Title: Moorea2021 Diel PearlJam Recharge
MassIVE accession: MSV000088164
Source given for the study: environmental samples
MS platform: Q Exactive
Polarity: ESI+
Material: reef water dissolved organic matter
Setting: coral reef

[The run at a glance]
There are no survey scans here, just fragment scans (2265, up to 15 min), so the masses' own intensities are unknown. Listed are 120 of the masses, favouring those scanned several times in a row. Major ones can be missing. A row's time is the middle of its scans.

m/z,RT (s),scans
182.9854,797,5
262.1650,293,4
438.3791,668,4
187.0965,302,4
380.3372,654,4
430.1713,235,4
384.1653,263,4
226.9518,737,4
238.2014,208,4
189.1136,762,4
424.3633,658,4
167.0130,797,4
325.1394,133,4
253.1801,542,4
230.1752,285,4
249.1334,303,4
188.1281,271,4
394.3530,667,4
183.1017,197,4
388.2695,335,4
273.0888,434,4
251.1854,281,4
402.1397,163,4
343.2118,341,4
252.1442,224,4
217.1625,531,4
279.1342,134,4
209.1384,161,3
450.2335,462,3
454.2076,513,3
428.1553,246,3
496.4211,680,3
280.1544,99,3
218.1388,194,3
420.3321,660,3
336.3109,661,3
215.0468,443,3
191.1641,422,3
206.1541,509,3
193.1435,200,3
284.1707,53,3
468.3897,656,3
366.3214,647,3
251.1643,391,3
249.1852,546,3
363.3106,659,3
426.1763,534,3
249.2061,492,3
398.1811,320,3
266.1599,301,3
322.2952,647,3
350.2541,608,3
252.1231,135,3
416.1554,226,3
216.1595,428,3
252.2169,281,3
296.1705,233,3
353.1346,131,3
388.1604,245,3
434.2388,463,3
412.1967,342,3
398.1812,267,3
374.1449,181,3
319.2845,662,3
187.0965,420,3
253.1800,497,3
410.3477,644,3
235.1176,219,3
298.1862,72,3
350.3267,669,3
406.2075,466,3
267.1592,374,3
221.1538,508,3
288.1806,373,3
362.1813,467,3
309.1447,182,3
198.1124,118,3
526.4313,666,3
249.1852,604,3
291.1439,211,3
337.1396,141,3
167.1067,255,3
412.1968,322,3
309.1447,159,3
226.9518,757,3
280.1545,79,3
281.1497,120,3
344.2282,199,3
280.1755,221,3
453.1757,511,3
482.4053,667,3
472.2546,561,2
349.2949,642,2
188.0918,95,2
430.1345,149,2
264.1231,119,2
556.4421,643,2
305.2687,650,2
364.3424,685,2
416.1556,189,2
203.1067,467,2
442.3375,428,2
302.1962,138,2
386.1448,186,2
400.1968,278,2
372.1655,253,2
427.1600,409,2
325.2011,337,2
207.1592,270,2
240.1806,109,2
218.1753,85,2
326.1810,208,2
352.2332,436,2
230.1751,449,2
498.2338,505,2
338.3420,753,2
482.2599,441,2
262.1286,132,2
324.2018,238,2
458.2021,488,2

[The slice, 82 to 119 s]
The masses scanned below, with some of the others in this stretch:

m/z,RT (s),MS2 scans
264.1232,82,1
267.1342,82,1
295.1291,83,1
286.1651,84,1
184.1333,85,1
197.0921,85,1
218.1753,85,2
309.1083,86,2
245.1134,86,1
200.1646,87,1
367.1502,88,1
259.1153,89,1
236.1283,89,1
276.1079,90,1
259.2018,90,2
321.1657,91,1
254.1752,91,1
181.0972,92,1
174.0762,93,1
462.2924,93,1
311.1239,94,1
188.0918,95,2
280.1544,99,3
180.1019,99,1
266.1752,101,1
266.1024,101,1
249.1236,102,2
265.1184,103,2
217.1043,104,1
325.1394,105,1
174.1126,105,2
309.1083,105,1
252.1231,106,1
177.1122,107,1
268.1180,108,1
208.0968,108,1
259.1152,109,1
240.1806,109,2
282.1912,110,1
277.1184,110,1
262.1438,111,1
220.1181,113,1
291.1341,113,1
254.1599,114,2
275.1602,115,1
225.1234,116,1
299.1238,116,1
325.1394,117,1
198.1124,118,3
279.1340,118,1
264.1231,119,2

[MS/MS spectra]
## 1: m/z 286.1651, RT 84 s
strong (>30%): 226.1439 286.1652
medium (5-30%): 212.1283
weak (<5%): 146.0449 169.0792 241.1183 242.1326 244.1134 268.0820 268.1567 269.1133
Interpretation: The ion is C14H24NO5+. Estimated probability 0.99.
Assigned peaks:
m/z 212.1283 C11H18NO3+ (loss of C3H6O2)
m/z 226.1439 C12H20NO3+ (loss of C2H4O2)
m/z 286.1652 C14H24NO5+ (precursor)

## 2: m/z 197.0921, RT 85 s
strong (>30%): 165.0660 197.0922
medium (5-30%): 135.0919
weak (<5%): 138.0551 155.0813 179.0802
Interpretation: The ion is C9H13N2O3+. Estimated probability 0.99.
Assigned peaks:
m/z 135.0919 C8H11N2+ (loss of CH2O3)
m/z 138.0551 C7H8NO2+ (loss of C2H5NO)
m/z 155.0813 C7H11N2O2+ (loss of C2H2O)
m/z 165.0660 C8H9N2O2+ (loss of CH4O)
m/z 197.0922 C9H13N2O3+ (precursor)

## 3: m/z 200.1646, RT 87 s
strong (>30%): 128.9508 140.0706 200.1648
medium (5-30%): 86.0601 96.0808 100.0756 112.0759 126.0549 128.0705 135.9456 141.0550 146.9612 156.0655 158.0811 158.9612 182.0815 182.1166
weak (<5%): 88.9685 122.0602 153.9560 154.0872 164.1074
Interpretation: Ion formula probably C11H22NO2+.

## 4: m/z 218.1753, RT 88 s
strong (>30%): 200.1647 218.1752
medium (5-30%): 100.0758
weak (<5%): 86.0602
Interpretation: C11H24NO3+; most likely C11H23NO3 as [M+H]+. No structure assigned. Estimated probability 0.87.
Assigned peaks:
m/z 86.0602 C4H8NO+ (loss of C7H16O2)
m/z 100.0758 C5H10NO+ (loss of C6H14O2)
m/z 200.1647 C11H22NO2+ (loss of H2O)
m/z 218.1752 C11H24NO3+ (precursor)

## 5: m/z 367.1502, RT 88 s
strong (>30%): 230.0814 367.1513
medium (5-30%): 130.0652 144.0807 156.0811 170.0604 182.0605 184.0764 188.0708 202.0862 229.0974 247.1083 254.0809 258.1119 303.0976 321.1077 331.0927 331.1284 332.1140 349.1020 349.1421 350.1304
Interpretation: Likely Tryptophan 2-C-mannoside, NC(Cc1c(C2OC(CO)C(O)C(O)C2O)[nH]c2ccccc12)C(=O)O or a close isomer (C17H22N2O7, [M+H]+). Estimated probability 0.78.
Assigned peaks:
m/z 130.0652 C9H8N+
m/z 144.0807 C10H10N+
m/z 156.0811 C11H10N+
m/z 170.0604 C11H8NO+ (loss of C6H15NO6)
m/z 182.0605 C12H8NO+
m/z 184.0764 C12H10NO+ (loss of C5H13NO6)
m/z 188.0708 C11H10NO2+ (loss of C6H13NO5)
m/z 202.0862 C12H12NO2+ (loss of C5H11NO5)
m/z 229.0974 C13H13N2O2+ (loss of C4H10O5)
m/z 230.0814 C13H12NO3+ (loss of C4H11NO4)
m/z 247.1083 C13H15N2O3+ (loss of C4H8O4)
m/z 254.0809 C15H12NO3+
m/z 258.1119 C15H16NO3+ (loss of C2H7NO4)
m/z 303.0976 C15H15N2O5+
m/z 321.1077 C15H17N2O6+ (loss of C2H6O)
m/z 331.1284 C17H19N2O5+ (loss of 2 H2O)
m/z 332.1140 C17H18NO6+ (loss of H2O + NH3)
m/z 367.1513 C17H23N2O7+ (precursor)
Ranked candidates for C17H22N2O7 [M+H]+:
Tryptophan 2-C-mannoside, NC(Cc1c(C2OC(CO)C(O)C(O)C2O)[nH]c2ccccc12)C(=O)O 22%
O=C(O)C1Cc2c([nH]c3ccccc23)C(C(O)C(O)C(O)C(O)CO)N1 4%
something else 74%

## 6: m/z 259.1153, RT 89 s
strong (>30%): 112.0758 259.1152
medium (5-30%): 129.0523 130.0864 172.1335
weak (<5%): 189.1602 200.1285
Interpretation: Ion formula probably C10H20NaO6+. Another ion of the same compound would help confirm this.

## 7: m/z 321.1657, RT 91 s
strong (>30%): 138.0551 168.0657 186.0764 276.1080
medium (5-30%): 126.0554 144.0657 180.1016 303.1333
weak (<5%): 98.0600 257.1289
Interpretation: The ion is C13H25N2O7+. Estimated probability 1.00.
Assigned peaks:
m/z 126.0554 C6H8NO2+ (loss of C7H17NO5)
m/z 138.0551 C7H8NO2+
m/z 144.0657 C6H10NO3+ (loss of C7H15NO4)
m/z 168.0657 C8H10NO3+
m/z 180.1016 C10H14NO2+
m/z 186.0764 C8H12NO4+ (loss of C5H13NO3)
m/z 276.1080 C11H18NO7+ (loss of C2H7N)

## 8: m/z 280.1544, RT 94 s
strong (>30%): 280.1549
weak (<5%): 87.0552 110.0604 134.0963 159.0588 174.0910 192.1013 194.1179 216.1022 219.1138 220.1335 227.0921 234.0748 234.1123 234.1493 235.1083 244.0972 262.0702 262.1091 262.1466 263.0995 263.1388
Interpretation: Ion formula probably C15H22NO4+.

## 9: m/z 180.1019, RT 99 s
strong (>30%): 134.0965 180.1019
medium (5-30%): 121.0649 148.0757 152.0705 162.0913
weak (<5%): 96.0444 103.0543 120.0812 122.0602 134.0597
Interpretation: C10H14NO2+; most likely C10H13NO2 as [M+H]+. No structure assigned. Estimated probability 0.92.
Assigned peaks:
m/z 103.0543 C8H7+ (loss of C2H7NO2)
m/z 120.0812 C8H10N+ (loss of C2H4O2)
m/z 121.0649 C8H9O+ (loss of C2H5NO)
m/z 134.0965 C9H12N+ (loss of CH2O2)
m/z 148.0757 C9H10NO+ (loss of CH4O)
m/z 152.0705 C8H10NO2+ (loss of C2H4)
m/z 162.0913 C10H12NO+ (loss of H2O)
m/z 180.1019 C10H14NO2+ (precursor)
Ranked candidates for C10H13NO2 [M+H]+:
N-Methylphenylalanine, CNC(Cc1ccccc1)C(=O)O 6%
fusaric acid, CCCCc1ccc(C(=O)O)nc1 4%
something else 90%

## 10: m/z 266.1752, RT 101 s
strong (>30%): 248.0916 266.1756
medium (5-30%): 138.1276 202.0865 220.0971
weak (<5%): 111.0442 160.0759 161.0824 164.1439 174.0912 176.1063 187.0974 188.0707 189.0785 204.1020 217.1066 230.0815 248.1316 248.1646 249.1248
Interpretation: Ion formula probably C15H24NO3+. This scan alone may not settle the call.

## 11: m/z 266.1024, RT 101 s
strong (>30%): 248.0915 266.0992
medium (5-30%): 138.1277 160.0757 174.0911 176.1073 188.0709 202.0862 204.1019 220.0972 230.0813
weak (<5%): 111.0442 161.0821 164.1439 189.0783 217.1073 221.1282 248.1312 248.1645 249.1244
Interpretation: C13H16NO5+; most likely C13H15NO5 as [M+H]+. No structure assigned. Estimated probability 0.88.
Assigned peaks:
m/z 111.0442 C6H7O2+ (loss of C7H9NO3)
m/z 160.0757 C10H10NO+ (loss of C3H6O4)
m/z 174.0911 C11H12NO+ (loss of C2H4O4)
m/z 176.1073 C11H14NO+ (loss of C2H2O4)
m/z 188.0709 C11H10NO2+ (loss of C2H6O3)
m/z 202.0862 C12H12NO2+ (loss of CH2O2 + H2O)
m/z 204.1019 C12H14NO2+ (loss of CH2O3)
m/z 220.0972 C12H14NO3+ (loss of CH2O2)
m/z 230.0813 C13H12NO3+ (loss of 2 H2O)
m/z 248.0915 C13H14NO4+ (loss of H2O)

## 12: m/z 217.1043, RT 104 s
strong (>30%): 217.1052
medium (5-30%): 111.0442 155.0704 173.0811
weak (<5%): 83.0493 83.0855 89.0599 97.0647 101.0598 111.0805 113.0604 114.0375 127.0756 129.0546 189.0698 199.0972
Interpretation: Small ions: 173.0811 C8H13O4+, 89.0599 C4H9O2+. Formula candidates: C8H18NaO5+, score 0.29.

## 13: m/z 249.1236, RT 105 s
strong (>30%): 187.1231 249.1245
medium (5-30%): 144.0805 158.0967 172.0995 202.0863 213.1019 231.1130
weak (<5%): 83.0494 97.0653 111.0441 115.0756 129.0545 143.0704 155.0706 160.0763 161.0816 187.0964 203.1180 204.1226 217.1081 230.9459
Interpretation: The ion is C13H17N2O3+. Estimated probability 1.00.
Assigned peaks:
m/z 83.0494 C5H7O+ (loss of C8H10N2O2)
m/z 97.0653 C6H9O+ (loss of C7H8N2O2)
m/z 111.0441 C6H7O2+ (loss of C7H10N2O)
m/z 115.0756 C6H11O2+ (loss of C7H6N2O)
m/z 129.0545 C6H9O3+ (loss of C7H8N2)
m/z 143.0704 C7H11O3+ (loss of C6H6N2)
m/z 144.0805 C10H10N+ (loss of C3H7NO3)
m/z 155.0706 C8H11O3+ (loss of C5H6N2)
m/z 158.0967 C11H12N+ (loss of C2H5NO3)
m/z 160.0763 C10H10NO+ (loss of C3H7NO2)
m/z 172.0995 C11H12N2+•
m/z 187.1231 C12H15N2+ (loss of CH2O3)
m/z 202.0863 C12H12NO2+ (loss of CH5NO)
m/z 203.1180 C12H15N2O+ (loss of CH2O2)
m/z 213.1019 C13H13N2O+ (loss of 2 H2O)
m/z 231.1130 C13H15N2O2+ (loss of H2O)
m/z 249.1245 C13H17N2O3+ (precursor)

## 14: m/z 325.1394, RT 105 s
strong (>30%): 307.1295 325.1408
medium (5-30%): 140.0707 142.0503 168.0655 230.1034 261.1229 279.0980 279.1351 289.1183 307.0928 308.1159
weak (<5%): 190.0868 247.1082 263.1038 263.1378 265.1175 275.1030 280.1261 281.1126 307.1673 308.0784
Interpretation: C15H21N2O6+; most likely C15H20N2O6 as [M+H]+. No structure assigned. Estimated probability 0.71.
Assigned peaks:
m/z 140.0707 C7H10NO2+ (loss of C8H11NO4)
m/z 142.0503 C6H8NO3+ (loss of C9H13NO3)
m/z 168.0655 C8H10NO3+ (loss of C7H11NO3)
m/z 190.0868 C11H12NO2+ (loss of C4H9NO4)
m/z 230.1034 C10H16NO5+ (loss of C5H5NO)
m/z 247.1082 C13H15N2O3+ (loss of C2H6O3)
m/z 261.1229 C14H17N2O3+ (loss of CH2O2 + H2O)
m/z 263.1038 C13H15N2O4+ (loss of C2H6O2)
m/z 275.1030 C14H15N2O4+
m/z 279.0980 C13H15N2O5+ (loss of C2H6O)
m/z 279.1351 C14H19N2O4+ (loss of CH2O2)
m/z 281.1126 C13H17N2O5+ (loss of C2H4O)
m/z 289.1183 C15H17N2O4+ (loss of 2 H2O)
m/z 307.1295 C15H19N2O5+ (loss of H2O)
m/z 325.1408 C15H21N2O6+ (precursor)

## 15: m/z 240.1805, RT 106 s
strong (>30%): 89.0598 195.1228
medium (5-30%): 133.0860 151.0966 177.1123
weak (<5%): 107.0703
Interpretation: Likely 3,6,9,12-Tetraoxatetradecan-1-ol, CCOCCOCCOCCOCCO (C10H22O5, [M+NH4]+). Estimated probability 0.73.
Assigned peaks:
m/z 89.0598 C4H9O2+
m/z 107.0703 C4H11O3+ from *OCCOCCO
m/z 151.0966 C6H15O4+ from *OCCOCCOCCO
m/z 177.1123 C8H17O4+
m/z 195.1228 C8H19O5+ (loss of C2H7N)
Ranked candidates for C10H22O5 [M+NH4]+:
3,6,9,12-Tetraoxatetradecan-1-ol, CCOCCOCCOCCOCCO 73%
something else 27%

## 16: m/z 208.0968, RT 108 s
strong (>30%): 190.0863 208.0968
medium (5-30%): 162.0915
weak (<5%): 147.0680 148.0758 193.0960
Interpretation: C11H14NO3+; most likely C11H13NO3 as [M+H]+. No structure assigned. Estimated probability 0.84.
Assigned peaks:
m/z 162.0915 C10H12NO+ (loss of CH2O2)
m/z 190.0863 C11H12NO2+ (loss of H2O)
m/z 208.0968 C11H14NO3+ (precursor)

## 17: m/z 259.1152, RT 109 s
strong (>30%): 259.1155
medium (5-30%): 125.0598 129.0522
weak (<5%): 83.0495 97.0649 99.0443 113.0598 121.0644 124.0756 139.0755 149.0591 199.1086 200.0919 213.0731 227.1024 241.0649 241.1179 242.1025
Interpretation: Ion formula probably C10H20NaO6+. Estimated probability 0.57.
Assigned peaks:
m/z 83.0495 C5H7O+
m/z 97.0649 C6H9O+
m/z 113.0598 C6H9O2+
m/z 125.0598 C7H9O2+
m/z 129.0522 C4H10NaO3+ (loss of C6H10O3)
m/z 139.0755 C8H11O2+
m/z 259.1155 C10H20NaO6+ (precursor)

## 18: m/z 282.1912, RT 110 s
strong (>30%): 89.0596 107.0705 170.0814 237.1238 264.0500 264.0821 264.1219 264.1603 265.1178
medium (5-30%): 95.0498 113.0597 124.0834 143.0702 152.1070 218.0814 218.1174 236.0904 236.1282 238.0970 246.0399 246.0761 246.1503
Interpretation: Ion formula probably C12H28NO6+. Another ion of the same compound would help confirm this.

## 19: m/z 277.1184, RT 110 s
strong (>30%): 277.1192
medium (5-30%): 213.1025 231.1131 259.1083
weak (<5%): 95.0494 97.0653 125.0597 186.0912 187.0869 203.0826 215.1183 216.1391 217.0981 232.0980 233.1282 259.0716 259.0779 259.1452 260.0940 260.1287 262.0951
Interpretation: The ion is C14H17N2O4+. Estimated probability 1.00.
Assigned peaks:
m/z 95.0494 C6H7O+ (loss of C8H10N2O3)
m/z 97.0653 C6H9O+ (loss of C8H8N2O3)
m/z 125.0597 C7H9O2+ (loss of C7H8N2O2)
m/z 186.0912 C12H12NO+ (loss of C2H5NO3)
m/z 187.0869 C11H11N2O+ (loss of C3H6O3)
m/z 203.0826 C11H11N2O2+ (loss of C3H6O2)
m/z 213.1025 C13H13N2O+ (loss of CH2O2 + H2O)
m/z 215.1183 C13H15N2O+ (loss of CH2O3)
m/z 217.0981 C12H13N2O2+ (loss of C2H4O2)
m/z 231.1131 C13H15N2O2+ (loss of CH2O2)
m/z 232.0980 C13H14NO3+ (loss of CH3NO)
m/z 233.1282 C13H17N2O2+ (loss of CO2)
m/z 259.1083 C14H15N2O3+ (loss of H2O)
m/z 262.0951 C13H14N2O4+•
m/z 277.1192 C14H17N2O4+ (precursor)

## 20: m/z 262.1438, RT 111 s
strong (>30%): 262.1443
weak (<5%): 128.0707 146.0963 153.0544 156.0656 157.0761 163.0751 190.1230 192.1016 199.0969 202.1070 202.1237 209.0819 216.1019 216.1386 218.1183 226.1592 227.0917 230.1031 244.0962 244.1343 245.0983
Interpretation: The ion is C15H20NO3+. Estimated probability 0.99.
Assigned peaks:
m/z 128.0707 C6H10NO2+ (loss of C9H10O)
m/z 146.0963 C10H12N+ (loss of C5H8O3)
m/z 153.0544 C8H9O3+ (loss of C7H11N)
m/z 156.0656 C7H10NO3+ (loss of C8H10)
m/z 163.0751 C10H11O2+ (loss of C5H9NO)
m/z 190.1230 C12H16NO+ (loss of C3H4O2)
m/z 192.1016 C11H14NO2+ (loss of C4H6O)
m/z 202.1237 C13H16NO+ (loss of C2H4O2)
m/z 216.1019 C13H14NO2+ (loss of C2H6O)
m/z 216.1386 C14H18NO+ (loss of CH2O2)
m/z 218.1183 C13H16NO2+ (loss of C2H4O)
m/z 244.1343 C15H18NO2+ (loss of H2O)
m/z 262.1443 C15H20NO3+ (precursor)

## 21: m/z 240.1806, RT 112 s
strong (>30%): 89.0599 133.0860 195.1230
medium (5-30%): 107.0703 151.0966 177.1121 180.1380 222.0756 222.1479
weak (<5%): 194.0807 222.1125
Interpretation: C10H26NO5+; most likely C10H22O5 as [M+NH4]+. No structure assigned. Estimated probability 0.93.
Assigned peaks:
m/z 89.0599 C4H9O2+
m/z 107.0703 C4H11O3+ (loss of C6H15NO2)
m/z 151.0966 C6H15O4+ (loss of C4H11NO)
m/z 177.1121 C8H17O4+
m/z 195.1230 C8H19O5+ (loss of C2H7N)
Ranked candidates for C10H22O5 [M+NH4]+:
3,6,9,12-Tetraoxatetradecan-1-ol, CCOCCOCCOCCOCCO 43%
something else 57%

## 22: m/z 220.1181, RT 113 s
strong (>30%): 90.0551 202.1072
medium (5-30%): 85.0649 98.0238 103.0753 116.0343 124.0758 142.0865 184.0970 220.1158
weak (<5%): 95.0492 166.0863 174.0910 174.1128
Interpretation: C9H17NO5, seen as [M+H]+. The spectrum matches pantothenic acid, OC(C(=O)NCCC(=O)O)C(C)(C)CO (MSI level 2).
Assigned peaks:
m/z 85.0649 C5H9O+ (loss of C4H9NO4)
m/z 90.0551 C3H8NO2+ (loss of C6H10O3)
m/z 95.0492 C6H7O+
m/z 98.0238 C4H4NO2+
m/z 103.0753 C5H11O2+ from *C(O)C(C)(C)CO
m/z 116.0343 C4H6NO3+ from *C(=O)NCCC(=O)O
m/z 124.0758 C7H10NO+
m/z 142.0865 C7H12NO2+ (loss of C2H6O3)
m/z 166.0863 C9H12NO2+ (loss of 3 H2O)
m/z 174.1128 C8H16NO3+ (loss of CH2O2)
m/z 184.0970 C9H14NO3+ (loss of 2 H2O)
m/z 202.1072 C9H16NO4+ (loss of H2O)
m/z 220.1158 C9H18NO5+ (precursor)

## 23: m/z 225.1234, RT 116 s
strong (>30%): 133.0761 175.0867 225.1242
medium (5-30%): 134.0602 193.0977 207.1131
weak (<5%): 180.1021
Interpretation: C11H17N2O3+; most likely C11H16N2O3 as [M+H]+. No structure assigned. Estimated probability 0.89.
Assigned peaks:
m/z 133.0761 C8H9N2+ (loss of C3H8O3)
m/z 134.0602 C8H8NO+ (loss of C3H9NO2)
m/z 175.0867 C10H11N2O+
m/z 193.0977 C10H13N2O2+ (loss of CH4O)
m/z 207.1131 C11H15N2O2+ (loss of H2O)
m/z 225.1242 C11H17N2O3+ (precursor)

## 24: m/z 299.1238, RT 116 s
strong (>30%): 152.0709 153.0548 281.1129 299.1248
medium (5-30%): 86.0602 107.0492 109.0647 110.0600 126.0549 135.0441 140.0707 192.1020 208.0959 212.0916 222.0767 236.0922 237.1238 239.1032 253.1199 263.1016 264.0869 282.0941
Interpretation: The ion is C13H19N2O6+. Estimated probability 1.00.
Assigned peaks:
m/z 86.0602 C4H8NO+
m/z 107.0492 C7H7O+ (loss of C6H12N2O5)
m/z 109.0647 C7H9O+ (loss of C6H10N2O5)
m/z 110.0600 C6H8NO+ (loss of C7H11NO5)
m/z 126.0549 C6H8NO2+ (loss of C7H11NO4)
m/z 135.0441 C8H7O2+ (loss of C5H12N2O4)
m/z 140.0707 C7H10NO2+ (loss of C6H9NO4)
m/z 152.0709 C8H10NO2+ (loss of C5H9NO4)
m/z 153.0548 C8H9O3+ (loss of C5H10N2O3)
m/z 192.1020 C11H14NO2+ (loss of C2H5NO4)
m/z 212.0916 C10H14NO4+ (loss of C3H5NO2)
m/z 222.0767 C11H12NO4+ (loss of C2H7NO2)
m/z 236.0922 C12H14NO4+ (loss of CH5NO2)
m/z 237.1238 C12H17N2O3+ (loss of CH2O3)
m/z 239.1032 C11H15N2O4+ (loss of C2H4O2)
m/z 264.0869 C13H14NO5+ (loss of H2O + NH3)
m/z 281.1129 C13H17N2O5+ (loss of H2O)
m/z 299.1248 C13H19N2O6+ (precursor)

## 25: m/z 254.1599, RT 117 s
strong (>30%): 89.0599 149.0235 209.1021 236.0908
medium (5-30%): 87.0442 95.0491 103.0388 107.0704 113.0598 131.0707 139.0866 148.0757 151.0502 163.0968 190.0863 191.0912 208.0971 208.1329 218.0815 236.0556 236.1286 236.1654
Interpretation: Ion formula probably C10H24NO6+.

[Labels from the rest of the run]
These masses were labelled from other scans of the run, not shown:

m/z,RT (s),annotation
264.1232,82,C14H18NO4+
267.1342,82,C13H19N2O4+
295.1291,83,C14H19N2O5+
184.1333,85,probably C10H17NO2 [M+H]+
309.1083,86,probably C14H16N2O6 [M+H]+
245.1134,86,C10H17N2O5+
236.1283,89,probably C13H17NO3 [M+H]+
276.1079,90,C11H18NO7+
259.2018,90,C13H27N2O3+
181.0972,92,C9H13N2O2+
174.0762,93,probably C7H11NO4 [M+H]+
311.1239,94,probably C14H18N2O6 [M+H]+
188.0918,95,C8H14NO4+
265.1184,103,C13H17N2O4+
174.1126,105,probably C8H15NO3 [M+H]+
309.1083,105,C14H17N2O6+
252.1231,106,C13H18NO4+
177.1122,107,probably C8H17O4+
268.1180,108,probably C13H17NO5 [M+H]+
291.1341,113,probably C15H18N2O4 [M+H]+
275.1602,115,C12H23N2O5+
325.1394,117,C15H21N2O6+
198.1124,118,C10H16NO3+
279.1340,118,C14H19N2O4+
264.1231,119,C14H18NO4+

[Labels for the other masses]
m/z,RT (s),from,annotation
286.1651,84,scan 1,C14H24NO5+
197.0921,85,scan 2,C9H13N2O3+
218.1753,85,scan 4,probably C11H23NO3 [M+H]+
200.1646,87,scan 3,tentatively C11H22NO2+
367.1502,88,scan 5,"likely Tryptophan 2-C-mannoside or an isomer, C17H22N2O7 [M+H]+"
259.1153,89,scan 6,tentatively C10H20NaO6+
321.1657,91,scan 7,C13H25N2O7+
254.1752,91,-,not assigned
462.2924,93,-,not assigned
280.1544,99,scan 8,tentatively C15H22NO4+
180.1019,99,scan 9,probably C10H13NO2 [M+H]+
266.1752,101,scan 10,tentatively C15H24NO3+
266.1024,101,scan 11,probably C13H15NO5 [M+H]+
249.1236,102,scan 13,C13H17N2O3+
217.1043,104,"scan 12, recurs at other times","not assigned (perhaps background, or a peak's tail)"
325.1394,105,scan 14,probably C15H20N2O6 [M+H]+
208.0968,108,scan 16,probably C11H13NO3 [M+H]+
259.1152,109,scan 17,tentatively C10H20NaO6+
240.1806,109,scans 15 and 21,"likely 3,6,9,12-Tetraoxatetradecan-1-ol, C10H22O5 [M+NH4]+, usually a lab contaminant"
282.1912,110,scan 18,tentatively C12H28NO6+
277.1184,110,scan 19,C14H17N2O4+
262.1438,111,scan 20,C15H20NO3+
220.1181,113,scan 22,"putatively pantothenic acid, C9H17NO5 [M+H]+"
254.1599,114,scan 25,tentatively C10H24NO6+
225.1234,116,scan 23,probably C11H16N2O3 [M+H]+
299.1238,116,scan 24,C13H19N2O6+